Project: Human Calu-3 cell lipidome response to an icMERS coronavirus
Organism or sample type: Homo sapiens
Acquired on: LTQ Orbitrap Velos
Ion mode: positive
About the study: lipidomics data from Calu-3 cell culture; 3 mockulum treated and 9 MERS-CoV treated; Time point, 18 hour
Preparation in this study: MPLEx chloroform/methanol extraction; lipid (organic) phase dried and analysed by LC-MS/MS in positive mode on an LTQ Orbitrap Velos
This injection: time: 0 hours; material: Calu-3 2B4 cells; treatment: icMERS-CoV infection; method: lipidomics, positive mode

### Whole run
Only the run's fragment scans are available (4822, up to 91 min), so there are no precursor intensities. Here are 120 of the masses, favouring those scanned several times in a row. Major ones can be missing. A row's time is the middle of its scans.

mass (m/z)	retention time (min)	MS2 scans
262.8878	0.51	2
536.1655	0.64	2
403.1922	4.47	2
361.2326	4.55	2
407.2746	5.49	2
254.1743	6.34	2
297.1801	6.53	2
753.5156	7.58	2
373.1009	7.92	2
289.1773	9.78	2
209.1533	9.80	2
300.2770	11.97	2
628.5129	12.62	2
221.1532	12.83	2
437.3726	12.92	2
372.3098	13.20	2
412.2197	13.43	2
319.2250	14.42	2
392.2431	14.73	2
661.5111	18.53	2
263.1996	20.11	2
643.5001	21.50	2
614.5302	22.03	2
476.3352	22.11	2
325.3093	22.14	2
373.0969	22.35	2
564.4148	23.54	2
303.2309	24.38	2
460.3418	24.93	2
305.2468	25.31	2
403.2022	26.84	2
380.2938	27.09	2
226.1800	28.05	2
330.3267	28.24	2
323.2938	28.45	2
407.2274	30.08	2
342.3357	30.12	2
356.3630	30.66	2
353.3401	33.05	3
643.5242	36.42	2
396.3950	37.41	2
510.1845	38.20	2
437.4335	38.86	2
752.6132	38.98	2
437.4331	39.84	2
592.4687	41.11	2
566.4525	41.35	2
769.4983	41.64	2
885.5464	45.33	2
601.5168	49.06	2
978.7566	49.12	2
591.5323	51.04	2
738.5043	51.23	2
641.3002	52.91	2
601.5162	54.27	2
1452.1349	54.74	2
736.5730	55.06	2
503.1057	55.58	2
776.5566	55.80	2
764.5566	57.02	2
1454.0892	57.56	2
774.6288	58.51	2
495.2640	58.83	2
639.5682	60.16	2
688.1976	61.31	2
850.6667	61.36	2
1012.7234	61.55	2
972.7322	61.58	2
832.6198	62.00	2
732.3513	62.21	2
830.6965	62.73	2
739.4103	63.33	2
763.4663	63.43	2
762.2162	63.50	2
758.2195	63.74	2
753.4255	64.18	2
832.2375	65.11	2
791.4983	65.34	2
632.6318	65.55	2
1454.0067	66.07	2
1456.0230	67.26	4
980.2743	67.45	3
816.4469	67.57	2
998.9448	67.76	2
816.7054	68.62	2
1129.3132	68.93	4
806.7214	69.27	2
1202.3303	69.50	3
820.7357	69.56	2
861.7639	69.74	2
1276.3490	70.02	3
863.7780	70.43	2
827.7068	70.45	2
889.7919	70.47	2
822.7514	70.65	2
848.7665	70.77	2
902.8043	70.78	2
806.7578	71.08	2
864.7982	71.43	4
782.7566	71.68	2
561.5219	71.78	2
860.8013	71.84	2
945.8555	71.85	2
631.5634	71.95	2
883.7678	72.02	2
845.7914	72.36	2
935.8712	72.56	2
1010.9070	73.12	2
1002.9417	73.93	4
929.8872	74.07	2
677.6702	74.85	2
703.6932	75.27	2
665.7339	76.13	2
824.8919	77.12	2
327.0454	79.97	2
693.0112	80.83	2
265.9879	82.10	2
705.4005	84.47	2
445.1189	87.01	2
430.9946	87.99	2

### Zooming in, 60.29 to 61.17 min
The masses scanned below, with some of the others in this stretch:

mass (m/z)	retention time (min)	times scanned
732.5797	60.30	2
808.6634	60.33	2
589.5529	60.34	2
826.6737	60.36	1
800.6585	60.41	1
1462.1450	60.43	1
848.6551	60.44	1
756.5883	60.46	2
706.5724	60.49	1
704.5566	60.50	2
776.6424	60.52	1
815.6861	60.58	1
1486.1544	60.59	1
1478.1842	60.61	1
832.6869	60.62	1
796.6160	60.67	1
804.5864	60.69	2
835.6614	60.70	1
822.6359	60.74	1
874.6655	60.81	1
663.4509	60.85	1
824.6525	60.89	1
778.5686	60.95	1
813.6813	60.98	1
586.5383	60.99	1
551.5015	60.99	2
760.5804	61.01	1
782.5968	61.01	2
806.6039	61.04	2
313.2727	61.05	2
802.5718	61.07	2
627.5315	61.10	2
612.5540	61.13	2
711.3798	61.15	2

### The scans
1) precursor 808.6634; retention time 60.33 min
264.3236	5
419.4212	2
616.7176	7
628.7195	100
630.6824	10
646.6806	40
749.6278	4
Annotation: The ion is C48H90NO8+. This scan alone may not settle the call. Some main peaks are unassigned, so the spectrum may be mixed.

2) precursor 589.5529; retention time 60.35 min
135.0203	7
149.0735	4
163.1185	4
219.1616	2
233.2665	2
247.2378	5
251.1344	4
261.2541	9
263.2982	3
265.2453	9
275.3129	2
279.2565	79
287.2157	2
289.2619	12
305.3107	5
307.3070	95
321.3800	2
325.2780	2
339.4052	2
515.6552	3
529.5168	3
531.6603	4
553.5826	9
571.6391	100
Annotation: The ion is C39H73O3+. This scan alone may not settle the call. Some main peaks are unassigned, so the spectrum may be mixed.

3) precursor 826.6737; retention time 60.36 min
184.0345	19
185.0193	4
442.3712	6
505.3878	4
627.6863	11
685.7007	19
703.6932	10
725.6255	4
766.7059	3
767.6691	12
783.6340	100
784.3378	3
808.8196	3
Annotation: A weak lead: HexCer 42:1;O4, C48H93NO10, [M+H-H2O]+. This scan alone may not settle the call.
Peaks:
  783.6340 C46H87O9+
  725.6255 C44H85O7+

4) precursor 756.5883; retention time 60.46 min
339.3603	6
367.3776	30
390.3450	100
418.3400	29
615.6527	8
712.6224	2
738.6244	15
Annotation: The ion is C43H83NO7P+. This scan alone may not settle the call. Some main peaks are unassigned, so the spectrum may be mixed.

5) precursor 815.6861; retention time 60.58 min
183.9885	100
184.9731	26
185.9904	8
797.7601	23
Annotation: Best ion formula, uncertain: C47H94N2O6P+. What was isolated is the M+2 isotope of that ion.

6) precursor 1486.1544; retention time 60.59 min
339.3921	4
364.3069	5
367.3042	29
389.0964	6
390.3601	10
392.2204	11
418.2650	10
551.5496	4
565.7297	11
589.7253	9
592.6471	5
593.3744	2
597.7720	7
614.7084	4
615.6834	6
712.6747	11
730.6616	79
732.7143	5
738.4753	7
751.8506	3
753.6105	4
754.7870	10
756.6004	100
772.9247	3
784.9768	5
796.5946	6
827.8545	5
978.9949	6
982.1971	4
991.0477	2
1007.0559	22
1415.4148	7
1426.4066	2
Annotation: Best ion formula, uncertain: C82H164N2NaO14P2+. Another ion of the same compound would help confirm this. Some main peaks are unassigned, so the spectrum may be mixed.

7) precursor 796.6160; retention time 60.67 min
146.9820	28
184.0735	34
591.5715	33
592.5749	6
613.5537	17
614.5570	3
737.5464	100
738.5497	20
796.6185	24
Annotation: Best ion formula, uncertain: C44H88NNaO7P+. Class: Glycerophospholipids.
Peaks:
  796.6185 precursor
  737.5464 C41H79NaO7P+
  146.9820 C2H5NaO4P+

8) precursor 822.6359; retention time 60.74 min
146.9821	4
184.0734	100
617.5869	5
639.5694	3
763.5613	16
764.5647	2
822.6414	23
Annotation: Ion C48H89NO7P+, likely [M+H]+ of C48H88NO7P; structure open. Class: Glycerophospholipids. This scan alone may not settle the call.
Peaks:
  822.6414 precursor
  763.5613 C45H80O7P+
  617.5869 C41H77O3+
  184.0734 C5H15NO4P+

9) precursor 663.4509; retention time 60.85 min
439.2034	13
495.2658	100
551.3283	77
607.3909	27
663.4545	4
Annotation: [M+H]+ of C42H63O4P; probably Tris(2,4-di-tert-butylphenyl)phosphate, CC(C)(C)c1ccc(OP(=O)(Oc2ccc(C(C)(C)C)cc2C(C)(C)C)Oc2ccc(C(C)(C)C)cc2C(C)(C)C)c(C(C)(C)C)c1 or a near isomer. Class: Organic phosphoric acids and derivatives.
Structure candidates for C42H63O4P [M+H]+, most likely first:
  0.40 Tris(2,4-di-tert-butylphenyl)phosphate, CC(C)(C)c1ccc(OP(=O)(Oc2ccc(C(C)(C)C)cc2C(C)(C)C)Oc2ccc(C(C)(C)C)cc2C(C)(C)C)c(C(C)(C)C)c1
  0.04 tris(3,5-ditert-butylphenyl) phosphate, CC(C)(C)c1cc(OP(=O)(Oc2cc(C(C)(C)C)cc(C(C)(C)C)c2)Oc2cc(C(C)(C)C)cc(C(C)(C)C)c2)cc(C(C)(C)C)c1
  0.56 none of these
Peaks:
  663.4545 precursor
  607.3909 C38H56O4P+
  551.3283 C34H48O4P+
  495.2658 C30H40O4P+
  439.2034 C26H32O4P+

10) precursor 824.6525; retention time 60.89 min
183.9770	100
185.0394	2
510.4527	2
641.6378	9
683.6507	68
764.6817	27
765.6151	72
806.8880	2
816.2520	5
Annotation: Best ion formula, uncertain: C48H91NO7P+. This scan alone may not settle the call.
Peaks:
  765.6151 C46H86O6P+

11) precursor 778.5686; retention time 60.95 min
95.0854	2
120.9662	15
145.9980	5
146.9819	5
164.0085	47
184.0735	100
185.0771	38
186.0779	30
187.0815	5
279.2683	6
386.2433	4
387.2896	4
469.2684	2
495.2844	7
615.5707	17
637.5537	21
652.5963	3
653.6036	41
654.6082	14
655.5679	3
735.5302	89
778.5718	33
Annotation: Best ion formula, uncertain: C43H82NNaO7P+.
Peaks:
  778.5718 precursor
  735.5302 C41H77NaO7P+
  495.2844 C25H45NaO6P+
  386.2433 C18H38NNaO4P+
  279.2683 C19H35O+
  164.0085 C2H8NNaO4P+
  146.9819 C2H5NaO4P+
  145.9980 C2H6NNaO3P+

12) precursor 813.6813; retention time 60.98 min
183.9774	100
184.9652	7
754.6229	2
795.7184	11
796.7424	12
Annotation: Best ion formula, uncertain: C47H94N2O6P+. This scan alone may not settle the call. Some main peaks are unassigned, so the spectrum may be mixed.

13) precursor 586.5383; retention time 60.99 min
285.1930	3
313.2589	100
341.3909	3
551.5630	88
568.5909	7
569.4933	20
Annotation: Best ion formula, uncertain: C35H72NO5+. This scan alone may not settle the call. Some main peaks are unassigned, so the spectrum may be mixed.

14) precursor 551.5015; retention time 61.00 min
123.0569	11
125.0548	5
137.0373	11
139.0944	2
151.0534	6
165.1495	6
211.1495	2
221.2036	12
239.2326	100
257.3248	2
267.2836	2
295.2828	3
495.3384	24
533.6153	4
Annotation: Best ion formula, uncertain: C35H67O4+. This scan alone may not settle the call. Some main peaks are unassigned, so the spectrum may be mixed.

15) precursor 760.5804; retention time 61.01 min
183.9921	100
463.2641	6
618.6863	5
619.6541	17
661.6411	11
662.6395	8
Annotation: Best ion formula, uncertain: C42H83NO8P+. This scan alone may not settle the call.
Peaks:
  183.9921 C7H5O4P+•

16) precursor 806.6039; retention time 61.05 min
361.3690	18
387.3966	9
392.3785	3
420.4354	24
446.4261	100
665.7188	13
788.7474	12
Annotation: Best ion formula, uncertain: C47H85NO7P+.

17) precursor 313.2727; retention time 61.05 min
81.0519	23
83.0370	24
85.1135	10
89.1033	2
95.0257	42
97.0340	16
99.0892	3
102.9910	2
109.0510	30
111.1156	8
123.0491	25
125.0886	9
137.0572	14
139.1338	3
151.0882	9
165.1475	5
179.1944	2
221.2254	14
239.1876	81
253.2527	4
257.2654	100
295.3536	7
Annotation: Best ion formula, uncertain: C19H37O3+. Some main peaks are unassigned, so the spectrum may be mixed.

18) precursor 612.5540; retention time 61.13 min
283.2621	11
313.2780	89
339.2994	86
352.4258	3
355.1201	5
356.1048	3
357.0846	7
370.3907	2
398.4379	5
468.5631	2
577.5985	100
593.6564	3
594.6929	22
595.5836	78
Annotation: The ion is C37H74NO5+. Some main peaks are unassigned, so the spectrum may be mixed.

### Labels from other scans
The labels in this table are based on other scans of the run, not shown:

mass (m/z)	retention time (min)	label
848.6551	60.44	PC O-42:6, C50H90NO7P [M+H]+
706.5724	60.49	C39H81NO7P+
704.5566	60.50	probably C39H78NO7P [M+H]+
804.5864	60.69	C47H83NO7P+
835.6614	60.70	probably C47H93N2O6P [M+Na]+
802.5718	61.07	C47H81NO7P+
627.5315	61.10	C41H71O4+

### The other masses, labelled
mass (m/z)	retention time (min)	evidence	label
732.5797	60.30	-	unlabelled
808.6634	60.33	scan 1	probably C48H90NO8+ (the spectrum may be mixed)
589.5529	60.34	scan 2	probably C39H73O3+ (the spectrum may be mixed)
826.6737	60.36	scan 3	tentatively HexCer 42:1;O4, C48H93NO10 [M+H-H2O]+
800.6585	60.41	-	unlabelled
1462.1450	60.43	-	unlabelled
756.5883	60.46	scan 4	probably C43H83NO7P+ (the spectrum may be mixed)
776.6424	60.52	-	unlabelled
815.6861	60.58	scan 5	perhaps an isotope peak of C47H94N2O6P+
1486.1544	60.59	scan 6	tentatively C82H164N2NaO14P2+ (the spectrum may be mixed)
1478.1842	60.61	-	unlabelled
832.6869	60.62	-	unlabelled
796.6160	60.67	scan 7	tentatively C44H88NNaO7P+
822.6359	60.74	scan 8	probably C48H88NO7P [M+H]+
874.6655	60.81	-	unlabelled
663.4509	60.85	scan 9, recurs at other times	likely Tris(2,4-di-tert-butylphenyl)phosphate or an isomer, C42H63O4P [M+H]+, usually a lab contaminant (perhaps background, or a peak's tail)
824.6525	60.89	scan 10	tentatively C48H91NO7P+
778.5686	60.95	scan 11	tentatively C43H82NNaO7P+
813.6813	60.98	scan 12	tentatively C47H94N2O6P+ (the spectrum may be mixed)
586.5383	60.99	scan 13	tentatively C35H72NO5+ (the spectrum may be mixed)
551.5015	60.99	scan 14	tentatively C35H67O4+ (the spectrum may be mixed)
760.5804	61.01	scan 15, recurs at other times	tentatively C42H83NO8P+ (perhaps background, or a peak's tail)
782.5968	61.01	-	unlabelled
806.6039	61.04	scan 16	tentatively C47H85NO7P+
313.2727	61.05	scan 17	tentatively C19H37O3+ (the spectrum may be mixed)
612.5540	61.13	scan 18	probably C37H74NO5+ (the spectrum may be mixed)
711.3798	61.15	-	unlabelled